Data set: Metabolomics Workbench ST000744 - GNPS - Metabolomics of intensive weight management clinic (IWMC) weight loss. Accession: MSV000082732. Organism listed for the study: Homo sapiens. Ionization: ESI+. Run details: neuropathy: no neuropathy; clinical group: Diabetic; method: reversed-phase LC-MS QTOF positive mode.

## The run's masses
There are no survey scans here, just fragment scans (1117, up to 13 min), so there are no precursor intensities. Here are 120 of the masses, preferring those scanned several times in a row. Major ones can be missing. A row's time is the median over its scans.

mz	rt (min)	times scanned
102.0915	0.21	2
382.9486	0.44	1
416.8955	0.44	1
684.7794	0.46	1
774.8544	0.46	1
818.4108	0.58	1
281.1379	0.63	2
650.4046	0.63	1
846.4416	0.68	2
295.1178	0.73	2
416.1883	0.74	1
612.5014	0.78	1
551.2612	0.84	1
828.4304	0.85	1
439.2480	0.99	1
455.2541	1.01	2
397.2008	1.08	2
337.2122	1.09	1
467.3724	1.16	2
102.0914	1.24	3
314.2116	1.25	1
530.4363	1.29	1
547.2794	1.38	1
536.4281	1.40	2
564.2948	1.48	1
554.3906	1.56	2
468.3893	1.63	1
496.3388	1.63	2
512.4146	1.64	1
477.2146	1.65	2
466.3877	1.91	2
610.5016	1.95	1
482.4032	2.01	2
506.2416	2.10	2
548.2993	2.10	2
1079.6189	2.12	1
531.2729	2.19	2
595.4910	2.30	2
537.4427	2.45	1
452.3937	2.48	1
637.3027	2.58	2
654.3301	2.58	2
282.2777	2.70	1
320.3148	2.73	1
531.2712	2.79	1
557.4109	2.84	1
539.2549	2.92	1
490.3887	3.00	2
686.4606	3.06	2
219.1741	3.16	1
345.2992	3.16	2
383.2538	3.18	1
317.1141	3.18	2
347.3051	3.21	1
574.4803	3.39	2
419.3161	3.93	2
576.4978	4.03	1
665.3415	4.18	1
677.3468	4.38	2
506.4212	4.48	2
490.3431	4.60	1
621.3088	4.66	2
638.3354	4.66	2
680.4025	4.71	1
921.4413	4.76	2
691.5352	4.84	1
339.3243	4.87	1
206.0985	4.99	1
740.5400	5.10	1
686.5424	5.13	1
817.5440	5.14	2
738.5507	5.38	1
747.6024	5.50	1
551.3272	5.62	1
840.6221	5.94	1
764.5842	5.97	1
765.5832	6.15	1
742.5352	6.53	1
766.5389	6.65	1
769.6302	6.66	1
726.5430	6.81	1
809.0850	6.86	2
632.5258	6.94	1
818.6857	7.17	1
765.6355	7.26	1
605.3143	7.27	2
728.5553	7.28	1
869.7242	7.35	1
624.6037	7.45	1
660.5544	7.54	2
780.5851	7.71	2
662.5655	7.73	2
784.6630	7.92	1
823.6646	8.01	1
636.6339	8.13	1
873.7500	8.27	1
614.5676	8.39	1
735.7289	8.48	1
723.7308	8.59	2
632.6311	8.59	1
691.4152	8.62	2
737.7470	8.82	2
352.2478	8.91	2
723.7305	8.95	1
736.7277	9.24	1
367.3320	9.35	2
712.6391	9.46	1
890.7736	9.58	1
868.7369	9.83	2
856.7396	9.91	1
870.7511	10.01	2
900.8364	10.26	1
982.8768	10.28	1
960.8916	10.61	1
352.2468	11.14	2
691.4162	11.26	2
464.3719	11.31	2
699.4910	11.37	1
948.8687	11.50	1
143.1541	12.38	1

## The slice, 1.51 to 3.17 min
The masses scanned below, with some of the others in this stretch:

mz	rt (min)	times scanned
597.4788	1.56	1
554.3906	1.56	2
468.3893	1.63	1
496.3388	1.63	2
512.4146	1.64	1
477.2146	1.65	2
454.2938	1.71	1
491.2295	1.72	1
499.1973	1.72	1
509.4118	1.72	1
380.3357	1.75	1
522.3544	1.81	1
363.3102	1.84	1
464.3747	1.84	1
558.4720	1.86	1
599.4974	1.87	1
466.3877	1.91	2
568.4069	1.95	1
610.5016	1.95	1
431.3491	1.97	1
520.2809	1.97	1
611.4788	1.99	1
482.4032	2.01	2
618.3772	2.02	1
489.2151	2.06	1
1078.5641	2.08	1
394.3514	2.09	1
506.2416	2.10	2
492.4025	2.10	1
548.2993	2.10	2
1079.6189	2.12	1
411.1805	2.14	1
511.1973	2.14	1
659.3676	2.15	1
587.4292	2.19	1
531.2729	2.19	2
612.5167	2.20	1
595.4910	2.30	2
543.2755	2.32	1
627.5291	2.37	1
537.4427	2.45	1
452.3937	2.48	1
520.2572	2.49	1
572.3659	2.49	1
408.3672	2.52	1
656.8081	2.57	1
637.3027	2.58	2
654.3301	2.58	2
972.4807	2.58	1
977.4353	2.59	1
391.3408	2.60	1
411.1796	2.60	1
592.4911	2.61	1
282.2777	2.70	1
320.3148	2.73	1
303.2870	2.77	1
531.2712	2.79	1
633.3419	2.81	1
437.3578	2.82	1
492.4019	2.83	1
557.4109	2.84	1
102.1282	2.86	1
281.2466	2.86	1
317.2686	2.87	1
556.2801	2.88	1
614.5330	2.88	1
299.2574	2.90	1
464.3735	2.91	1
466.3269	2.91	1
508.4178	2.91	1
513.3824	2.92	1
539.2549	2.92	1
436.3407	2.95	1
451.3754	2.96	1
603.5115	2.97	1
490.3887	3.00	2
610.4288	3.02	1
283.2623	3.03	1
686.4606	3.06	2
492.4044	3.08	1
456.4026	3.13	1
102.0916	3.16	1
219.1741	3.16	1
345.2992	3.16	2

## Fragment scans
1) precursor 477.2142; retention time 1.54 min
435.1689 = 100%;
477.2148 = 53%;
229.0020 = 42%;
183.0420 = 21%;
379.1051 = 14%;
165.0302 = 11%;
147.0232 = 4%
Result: Tentative composition C22H39O7P2+. Class: Benzene and substituted derivatives.
Fragment ions: 165.0302 C5H10O4P+; 229.0020 C5H11O6P2+; 379.1051 C15H25O7P2+ (loss of C7H14); 435.1689 C19H33O7P2+ (loss of C3H6); 477.2148 precursor

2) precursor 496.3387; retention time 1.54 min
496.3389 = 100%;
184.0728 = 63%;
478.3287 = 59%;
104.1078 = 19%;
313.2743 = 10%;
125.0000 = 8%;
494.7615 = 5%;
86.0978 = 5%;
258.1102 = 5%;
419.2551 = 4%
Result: LPC 16:0, C24H50NO7P, [M+H]+; lysophosphatidylcholine by its class-specific fragments.
Fragment ions: 104.1078 C5H14NO+; 125.0000 C2H6O4P+; 184.0728 C5H15NO4P+; 258.1102 C8H21NO6P+; 313.2743 C19H37O3+; 419.2551 C21H40O6P+; 478.3287 C24H49NO6P+ (loss of H2O); 496.3389 precursor

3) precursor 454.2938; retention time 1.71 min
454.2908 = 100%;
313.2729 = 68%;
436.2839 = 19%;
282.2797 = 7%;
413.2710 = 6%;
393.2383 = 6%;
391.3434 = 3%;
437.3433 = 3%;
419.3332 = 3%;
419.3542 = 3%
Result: Fragments are those of a lysophosphatidylethanolamine. Mass fits LPE 16:0, C21H44NO7P, as [M+H]+.
Fragment ions: 282.2797 C18H36NO+; 313.2729 C19H37O3+; 393.2383 C19H38O6P+ (loss of C2H7NO); 436.2839 C21H43NO6P+ (loss of H2O); 454.2908 precursor

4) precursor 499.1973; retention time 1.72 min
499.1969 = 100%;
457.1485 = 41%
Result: Tentative composition C22H38NaO7P2+. This ion alone may not settle the call.
Fragment ions: 457.1485 C19H32NaO7P2+ (loss of C3H6); 499.1969 precursor

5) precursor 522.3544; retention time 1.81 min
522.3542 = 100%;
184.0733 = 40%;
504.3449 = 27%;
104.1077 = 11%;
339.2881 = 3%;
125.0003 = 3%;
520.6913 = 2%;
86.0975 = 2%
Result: [M+H]+ of LPC 18:1, C26H52NO7P (rule-based lipid annotation). The chain is known only by its carbons and double bonds.
Fragment ions: 86.0975 C5H12N+; 104.1077 C5H14NO+; 125.0003 C2H6O4P+; 184.0733 C5H15NO4P+; 339.2881 C21H39O3+; 504.3449 C26H51NO6P+ (loss of H2O); 522.3542 precursor

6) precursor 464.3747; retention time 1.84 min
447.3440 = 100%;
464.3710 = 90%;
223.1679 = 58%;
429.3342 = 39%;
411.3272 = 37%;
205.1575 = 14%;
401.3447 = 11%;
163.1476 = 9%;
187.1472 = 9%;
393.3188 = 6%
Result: Likely formula C28H46O4 ([M+NH4]+, ion C28H50NO4+).
Fragment ions: 163.1476 C12H19+; 187.1472 C14H19+; 205.1575 C14H21O+; 223.1679 C14H23O2+; 411.3272 C28H43O2+ (loss of 2 H2O + NH3); 429.3342 C28H45O3+ (loss of H2O + NH3); 447.3440 C28H47O4+ (loss of NH3); 464.3710 precursor

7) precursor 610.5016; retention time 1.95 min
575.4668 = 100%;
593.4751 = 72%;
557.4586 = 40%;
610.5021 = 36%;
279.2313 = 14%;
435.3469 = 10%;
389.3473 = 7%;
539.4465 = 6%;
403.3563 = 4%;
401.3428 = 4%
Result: Likely formula C36H64O6 ([M+NH4]+, ion C36H68NO6+).
Fragment ions: 279.2313 C18H31O2+; 403.3563 C27H47O2+; 435.3469 C27H47O4+; 539.4465 C36H59O3+; 557.4586 C36H61O4+ (loss of 2 H2O + NH3); 575.4668 C36H63O5+ (loss of H2O + NH3); 593.4751 C36H65O6+ (loss of NH3); 610.5021 precursor

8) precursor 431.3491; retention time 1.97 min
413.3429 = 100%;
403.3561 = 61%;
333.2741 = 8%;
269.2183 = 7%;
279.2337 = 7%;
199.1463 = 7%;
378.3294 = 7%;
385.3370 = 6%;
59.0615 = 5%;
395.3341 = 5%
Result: Tentative composition C28H47O3+. May be an in-source fragment.
Fragment ions: 403.3561 C27H47O2+ (loss of CO); 413.3429 C28H45O2+ (loss of H2O)

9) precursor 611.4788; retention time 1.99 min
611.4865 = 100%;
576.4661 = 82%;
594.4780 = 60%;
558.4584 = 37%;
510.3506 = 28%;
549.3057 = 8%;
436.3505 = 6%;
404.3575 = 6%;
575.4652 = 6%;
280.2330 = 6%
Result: Tentative composition C31H67N2O9+. This ion alone may not settle the call.
Fragment ions: 575.4652 C31H63N2O7+ (loss of 2 H2O); 611.4865 precursor

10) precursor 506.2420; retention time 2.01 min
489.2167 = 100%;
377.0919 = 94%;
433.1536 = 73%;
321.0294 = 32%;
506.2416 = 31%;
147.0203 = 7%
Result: Likely formula C23H38O7P2 ([M+NH4]+, ion C23H42NO7P2+).
Fragment ions: 147.0203 C5H8O3P+; 321.0294 C11H15O7P2+; 377.0919 C15H23O7P2+; 433.1536 C19H31O7P2+ (loss of C4H11N); 489.2167 C23H39O7P2+ (loss of NH3); 506.2416 precursor
Chance of each structure for C23H38O7P2 [M+NH4]+: CC(C)(C)c1cc(C(C)(C)C)c(OP2OCC3(CO2)COP(=O)(O)OC3)c(C(C)(C)C)c1 (in silico), p=0.18; none of these, p=0.82

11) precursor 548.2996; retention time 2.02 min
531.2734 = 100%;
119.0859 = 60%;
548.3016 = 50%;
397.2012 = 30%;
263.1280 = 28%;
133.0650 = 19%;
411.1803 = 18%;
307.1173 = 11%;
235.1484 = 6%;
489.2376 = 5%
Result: Likely formula C33H38O6 ([M+NH4]+, ion C33H42NO6+).
Fragment ions: 119.0859 C9H11+; 133.0650 C9H9O+; 235.1484 C18H19+; 263.1280 C15H19O4+; 307.1173 C16H19O6+; 397.2012 C24H29O5+; 411.1803 C24H27O6+; 531.2734 C33H39O6+ (loss of NH3); 548.3016 precursor

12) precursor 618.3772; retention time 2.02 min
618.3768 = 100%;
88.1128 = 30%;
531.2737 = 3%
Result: By mass alone: 88.1128 C5H14N+. Ranked ion formulas (unconfirmed): C38H52NO6+, score 0.13. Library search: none.

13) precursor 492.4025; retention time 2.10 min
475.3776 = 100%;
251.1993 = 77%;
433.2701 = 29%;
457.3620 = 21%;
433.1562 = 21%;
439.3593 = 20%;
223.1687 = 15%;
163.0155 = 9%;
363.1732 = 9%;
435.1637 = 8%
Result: Tentative composition C30H54NO4+. The call may need more than this one scan.
Fragment ions: 223.1687 C14H23O2+; 251.1993 C16H27O2+; 439.3593 C30H47O2+ (loss of 2 H2O + NH3); 475.3776 C30H51O4+ (loss of NH3)

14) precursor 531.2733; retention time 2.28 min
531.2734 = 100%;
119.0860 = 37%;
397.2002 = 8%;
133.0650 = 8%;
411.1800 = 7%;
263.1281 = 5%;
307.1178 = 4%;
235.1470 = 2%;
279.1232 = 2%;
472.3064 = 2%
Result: Tentative composition C33H39O6+. This ion alone may not settle the call.
Fragment ions: 119.0860 C9H11+; 133.0650 C9H9O+; 235.1470 C18H19+; 263.1281 C15H19O4+; 279.1232 C15H19O5+; 307.1178 C16H19O6+; 397.2002 C24H29O5+; 411.1800 C24H27O6+; 531.2734 precursor

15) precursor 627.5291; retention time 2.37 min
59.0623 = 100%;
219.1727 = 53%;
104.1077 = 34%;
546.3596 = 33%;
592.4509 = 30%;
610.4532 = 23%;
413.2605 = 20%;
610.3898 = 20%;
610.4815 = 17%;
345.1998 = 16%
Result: By mass alone: 104.1077 C5H14NO+. No formula scored well. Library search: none.

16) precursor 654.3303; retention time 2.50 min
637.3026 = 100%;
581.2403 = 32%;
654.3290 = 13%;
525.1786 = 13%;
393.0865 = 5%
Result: [M+NH4]+ of C33H50O8P2; best candidate, uncertain: CC(C)(C)c1ccc(OP2(=O)OCC3(CO2)COP(=O)(Oc2ccc(C(C)(C)C)cc2C(C)(C)C)OC3)c(C(C)(C)C)c1.
Fragment ions: 393.0865 C15H23O8P2+; 525.1786 C25H35O8P2+; 581.2403 C29H43O8P2+ (loss of C4H11N); 637.3026 C33H51O8P2+ (loss of NH3); 654.3290 precursor
Chance of each structure for C33H50O8P2 [M+NH4]+: CC(C)(C)c1ccc(OP2(=O)OCC3(CO2)COP(=O)(Oc2ccc(C(C)(C)C)cc2C(C)(C)C)OC3)c(C(C)(C)C)c1, p=0.63; none of these, p=0.37

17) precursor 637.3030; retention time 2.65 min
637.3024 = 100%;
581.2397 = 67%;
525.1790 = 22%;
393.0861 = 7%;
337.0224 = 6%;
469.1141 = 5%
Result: Appears at about the same time as scan 16, and the two masses fit one molecule, C33H50O8P2, as [M+NH4]+ there and [M+H]+ here. So this ion is probably C33H51O8P2+.
Fragment ions: 337.0224 C11H15O8P2+; 393.0861 C15H23O8P2+; 469.1141 C21H27O8P2+; 525.1790 C25H35O8P2+; 581.2397 C29H43O8P2+ (loss of C4H8); 637.3024 precursor

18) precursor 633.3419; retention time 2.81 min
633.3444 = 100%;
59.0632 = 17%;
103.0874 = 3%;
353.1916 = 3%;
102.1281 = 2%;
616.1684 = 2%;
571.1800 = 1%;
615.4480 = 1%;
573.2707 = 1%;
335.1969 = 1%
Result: By mass alone: 103.0874 C4H11N2O+, 102.1281 C6H16N+. No formula scored well. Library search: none.

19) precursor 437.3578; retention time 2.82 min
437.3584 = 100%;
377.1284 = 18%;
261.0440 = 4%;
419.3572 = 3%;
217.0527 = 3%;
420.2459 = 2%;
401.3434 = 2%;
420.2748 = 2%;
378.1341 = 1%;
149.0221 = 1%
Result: Tentative composition C25H50NaO4+. This ion alone may not settle the call.

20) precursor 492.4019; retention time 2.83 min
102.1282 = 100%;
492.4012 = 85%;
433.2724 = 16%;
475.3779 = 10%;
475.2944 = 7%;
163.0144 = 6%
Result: By mass alone: 102.1282 C6H16N+. Ranked ion formulas (unconfirmed): C30H54NO4+, score 0.63. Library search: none.

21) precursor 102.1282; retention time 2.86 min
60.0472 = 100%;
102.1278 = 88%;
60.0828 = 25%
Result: Tentative composition C6H16N+.

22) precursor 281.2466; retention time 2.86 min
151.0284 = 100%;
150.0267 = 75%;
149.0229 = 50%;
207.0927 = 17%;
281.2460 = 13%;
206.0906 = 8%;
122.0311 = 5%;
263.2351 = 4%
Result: Tentative composition C18H33O2+. May be an in-source fragment. Some main peaks are unassigned, so the spectrum may be mixed.

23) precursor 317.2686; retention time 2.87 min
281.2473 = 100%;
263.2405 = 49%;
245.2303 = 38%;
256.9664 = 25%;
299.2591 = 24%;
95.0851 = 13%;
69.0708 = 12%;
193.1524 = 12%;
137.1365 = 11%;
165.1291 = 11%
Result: Composition C18H37O4+; not identified further. A better scan would help confirm this.

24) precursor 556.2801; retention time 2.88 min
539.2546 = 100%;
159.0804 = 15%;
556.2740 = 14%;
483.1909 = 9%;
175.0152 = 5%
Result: Mass differences fit NH3 to 539.2546. Ranked ion formulas (unconfirmed): C30H39FN3O6+, score 0.15. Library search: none.

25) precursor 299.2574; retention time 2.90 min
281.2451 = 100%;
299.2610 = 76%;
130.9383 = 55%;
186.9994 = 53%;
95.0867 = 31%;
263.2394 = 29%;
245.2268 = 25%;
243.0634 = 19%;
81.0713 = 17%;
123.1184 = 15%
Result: Mass differences fit 3 H2O to 245.2268. No formula scored well. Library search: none.

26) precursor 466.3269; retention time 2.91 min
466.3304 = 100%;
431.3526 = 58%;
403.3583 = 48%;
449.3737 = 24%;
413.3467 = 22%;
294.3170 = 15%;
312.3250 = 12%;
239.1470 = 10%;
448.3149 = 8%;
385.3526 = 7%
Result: Composition C23H49NO6P+; not identified further.

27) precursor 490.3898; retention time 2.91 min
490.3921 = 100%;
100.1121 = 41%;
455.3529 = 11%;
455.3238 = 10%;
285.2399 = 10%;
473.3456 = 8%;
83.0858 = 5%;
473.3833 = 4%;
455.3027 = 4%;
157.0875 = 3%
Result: Likely formula C30H51NO4 ([M+H]+, ion C30H52NO4+). A better scan would help confirm this.
Fragment ions: 83.0858 C6H11+; 100.1121 C6H14N+; 455.3529 C30H47O3+ (loss of H2O + NH3); 490.3921 precursor

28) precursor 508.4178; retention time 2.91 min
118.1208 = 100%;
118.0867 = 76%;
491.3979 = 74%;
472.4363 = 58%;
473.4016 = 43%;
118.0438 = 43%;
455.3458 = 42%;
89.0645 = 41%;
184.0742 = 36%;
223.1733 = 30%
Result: By mass alone: 118.0867 C5H12NO2+. No formula scored well. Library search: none.

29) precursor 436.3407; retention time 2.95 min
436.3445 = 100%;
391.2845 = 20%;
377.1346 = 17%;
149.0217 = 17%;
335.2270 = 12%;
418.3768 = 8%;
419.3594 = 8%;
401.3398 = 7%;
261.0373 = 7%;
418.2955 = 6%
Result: Tentative composition C26H46NO4+.

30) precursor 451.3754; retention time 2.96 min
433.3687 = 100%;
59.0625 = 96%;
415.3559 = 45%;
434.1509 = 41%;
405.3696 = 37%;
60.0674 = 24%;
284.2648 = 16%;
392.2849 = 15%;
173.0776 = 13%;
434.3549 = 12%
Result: Tentative composition C28H51O4+.

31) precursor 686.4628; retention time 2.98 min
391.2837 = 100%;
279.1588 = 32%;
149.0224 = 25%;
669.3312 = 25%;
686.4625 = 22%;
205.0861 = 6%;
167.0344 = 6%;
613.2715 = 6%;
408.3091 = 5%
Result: Tentative composition C40H64NO8+. This ion alone may not settle the call.
Fragment ions: 149.0224 C8H5O3+; 167.0344 C8H7O4+; 205.0861 C12H13O3+; 279.1588 C16H23O4+; 391.2837 C24H39O4+; 408.3091 C24H42NO4+; 686.4625 precursor

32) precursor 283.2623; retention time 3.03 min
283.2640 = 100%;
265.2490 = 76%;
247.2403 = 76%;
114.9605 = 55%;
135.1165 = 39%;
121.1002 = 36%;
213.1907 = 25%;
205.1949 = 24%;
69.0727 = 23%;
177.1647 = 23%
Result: Composition C18H35O2+; not identified further. A better scan would help confirm this.

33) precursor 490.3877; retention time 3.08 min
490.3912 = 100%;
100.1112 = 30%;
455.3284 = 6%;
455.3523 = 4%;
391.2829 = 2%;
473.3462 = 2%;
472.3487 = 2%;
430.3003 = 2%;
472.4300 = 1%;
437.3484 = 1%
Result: Likely formula C30H51NO4 ([M+H]+, ion C30H52NO4+).
Fragment ions: 100.1112 C6H14N+; 391.2829 C24H39O4+ (loss of C6H13N); 455.3523 C30H47O3+ (loss of H2O + NH3); 490.3912 precursor

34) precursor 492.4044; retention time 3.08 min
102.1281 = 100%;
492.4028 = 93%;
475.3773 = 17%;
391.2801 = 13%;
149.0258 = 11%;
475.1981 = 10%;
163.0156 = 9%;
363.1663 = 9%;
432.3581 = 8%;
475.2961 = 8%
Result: Mass differences fit NH3 to 475.3773. By mass alone: 102.1281 C6H16N+. No formula scored well. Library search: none.

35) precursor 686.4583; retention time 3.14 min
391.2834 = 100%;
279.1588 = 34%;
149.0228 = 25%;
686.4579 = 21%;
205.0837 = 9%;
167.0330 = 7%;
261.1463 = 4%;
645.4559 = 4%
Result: Tentative composition C40H64NO8+. This ion alone may not settle the call.
Fragment ions: 149.0228 C8H5O3+; 167.0330 C8H7O4+; 261.1463 C16H21O3+; 279.1588 C16H23O4+; 391.2834 C24H39O4+; 686.4579 precursor

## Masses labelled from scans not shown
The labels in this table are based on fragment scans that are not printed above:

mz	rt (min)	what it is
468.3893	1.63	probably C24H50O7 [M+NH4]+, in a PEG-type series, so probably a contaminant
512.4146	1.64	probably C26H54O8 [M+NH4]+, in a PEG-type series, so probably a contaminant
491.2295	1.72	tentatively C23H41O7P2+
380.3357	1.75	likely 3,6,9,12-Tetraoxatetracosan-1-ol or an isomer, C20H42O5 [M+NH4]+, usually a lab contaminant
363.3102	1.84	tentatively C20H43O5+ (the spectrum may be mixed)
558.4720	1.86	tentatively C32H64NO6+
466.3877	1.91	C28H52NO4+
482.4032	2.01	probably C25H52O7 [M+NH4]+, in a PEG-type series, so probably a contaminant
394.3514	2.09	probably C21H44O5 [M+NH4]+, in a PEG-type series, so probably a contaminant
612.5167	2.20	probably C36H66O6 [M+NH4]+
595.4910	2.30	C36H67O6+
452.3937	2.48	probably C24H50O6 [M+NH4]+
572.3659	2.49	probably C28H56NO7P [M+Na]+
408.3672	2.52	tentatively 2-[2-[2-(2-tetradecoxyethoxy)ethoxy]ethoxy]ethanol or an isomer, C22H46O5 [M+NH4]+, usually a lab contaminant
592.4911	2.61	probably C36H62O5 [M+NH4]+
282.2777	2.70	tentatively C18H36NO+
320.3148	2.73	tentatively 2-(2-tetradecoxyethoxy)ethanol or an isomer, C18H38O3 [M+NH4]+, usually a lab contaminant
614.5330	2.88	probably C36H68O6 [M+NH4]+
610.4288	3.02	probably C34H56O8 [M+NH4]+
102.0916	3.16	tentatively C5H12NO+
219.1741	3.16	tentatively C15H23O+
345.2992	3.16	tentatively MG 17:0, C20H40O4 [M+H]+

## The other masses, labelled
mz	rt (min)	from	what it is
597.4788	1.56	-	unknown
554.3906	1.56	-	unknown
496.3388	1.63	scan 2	LPC 16:0, C24H50NO7P [M+H]+
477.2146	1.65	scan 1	tentatively C22H39O7P2+
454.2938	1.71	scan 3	LPE 16:0, C21H44NO7P [M+H]+
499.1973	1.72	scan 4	tentatively C22H38NaO7P2+
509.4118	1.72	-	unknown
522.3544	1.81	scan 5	LPC 18:1, C26H52NO7P [M+H]+
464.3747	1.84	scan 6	probably C28H46O4 [M+NH4]+
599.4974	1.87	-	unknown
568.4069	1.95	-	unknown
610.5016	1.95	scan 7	probably C36H64O6 [M+NH4]+
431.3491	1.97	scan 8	tentatively C28H47O3+
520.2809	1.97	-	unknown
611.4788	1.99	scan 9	tentatively C31H67N2O9+
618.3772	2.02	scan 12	unknown
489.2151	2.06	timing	probably [M+H]+ of the molecule that gives 506.2416 (C23H38O7P2)
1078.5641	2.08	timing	probably [2M+NH4]+ of the molecule that gives 548.2993 (C33H38O6)
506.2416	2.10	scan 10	probably C23H38O7P2 [M+NH4]+
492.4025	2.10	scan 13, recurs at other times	tentatively C30H54NO4+ (perhaps background, or a peak's tail)
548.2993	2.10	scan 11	probably C33H38O6 [M+NH4]+
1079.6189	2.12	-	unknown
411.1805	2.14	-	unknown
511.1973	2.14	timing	probably [M+Na]+ of the molecule that gives 506.2416 (C23H38O7P2)
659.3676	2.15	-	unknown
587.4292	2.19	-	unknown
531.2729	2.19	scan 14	tentatively C33H39O6+
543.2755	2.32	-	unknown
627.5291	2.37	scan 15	unknown
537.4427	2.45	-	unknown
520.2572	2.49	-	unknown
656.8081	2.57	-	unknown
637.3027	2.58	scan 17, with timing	probably [M+H]+ of the molecule that gives 654.3301 (C33H50O8P2), usually a lab contaminant
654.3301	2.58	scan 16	tentatively CC(C)(C)c1ccc(OP2(=O)OCC3(CO2)COP(=O)(Oc2ccc(C(C)(C)C)cc2C(C)(C)C)OC3)c(C(C)(C)C)c1, C33H50O8P2 [M+NH4]+, usually a lab contaminant
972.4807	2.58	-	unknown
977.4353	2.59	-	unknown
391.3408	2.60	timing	probably [M+H]+ of the molecule that gives 408.3672 (C22H46O5), usually a lab contaminant
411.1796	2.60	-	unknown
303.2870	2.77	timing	probably [M+H]+ of the molecule that gives 320.3148 (tentatively 2-(2-tetradecoxyethoxy)ethanol or an isomer), usually a lab contaminant
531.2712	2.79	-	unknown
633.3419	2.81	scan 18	unknown
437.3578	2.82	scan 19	tentatively C25H50NaO4+
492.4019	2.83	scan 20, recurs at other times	unknown (perhaps background, or a peak's tail)
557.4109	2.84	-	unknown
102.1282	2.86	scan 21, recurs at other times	tentatively C6H16N+ (perhaps background, or a peak's tail)
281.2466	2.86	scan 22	tentatively C18H33O2+ (the spectrum may be mixed)
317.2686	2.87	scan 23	probably C18H37O4+
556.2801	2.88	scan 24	unknown
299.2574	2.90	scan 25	unknown
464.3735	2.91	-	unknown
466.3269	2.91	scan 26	probably C23H49NO6P+
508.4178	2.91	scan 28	unknown
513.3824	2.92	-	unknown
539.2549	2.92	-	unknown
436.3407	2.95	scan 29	tentatively C26H46NO4+
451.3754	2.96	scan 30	tentatively C28H51O4+
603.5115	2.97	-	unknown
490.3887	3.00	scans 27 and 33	probably C30H51NO4 [M+H]+
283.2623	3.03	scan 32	probably C18H35O2+
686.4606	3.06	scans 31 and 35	tentatively C40H64NO8+
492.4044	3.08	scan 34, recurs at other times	unknown (perhaps background, or a peak's tail)
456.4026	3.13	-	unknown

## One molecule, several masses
- At 2.10 min, 3 masses probably come from one molecule, C23H38O7P2: 506.2416 [M+NH4]+, 489.2151 [M+H]+ and 511.1973 [M+Na]+.
- At 2.10 min, 2 masses probably come from one molecule, C33H38O6: 548.2993 [M+NH4]+ and 1078.5641 [2M+NH4]+.
- At 2.52 min, 2 masses probably come from one molecule, tentatively 2-[2-[2-(2-tetradecoxyethoxy)ethoxy]ethoxy]ethanol or an isomer (C22H46O5), usually a lab contaminant: 408.3672 [M+NH4]+ and 391.3408 [M+H]+.
- At 2.58 min, 2 masses probably come from one molecule, tentatively CC(C)(C)c1ccc(OP2(=O)OCC3(CO2)COP(=O)(Oc2ccc(C(C)(C)C)cc2C(C)(C)C)OC3)c(C(C)(C)C)c1 (C33H50O8P2), usually a lab contaminant: 654.3301 [M+NH4]+ and 637.3027 [M+H]+.
- At 2.73 min, 2 masses probably come from one molecule, tentatively 2-(2-tetradecoxyethoxy)ethanol or an isomer (C18H38O3), usually a lab contaminant: 320.3148 [M+NH4]+ and 303.2870 [M+H]+.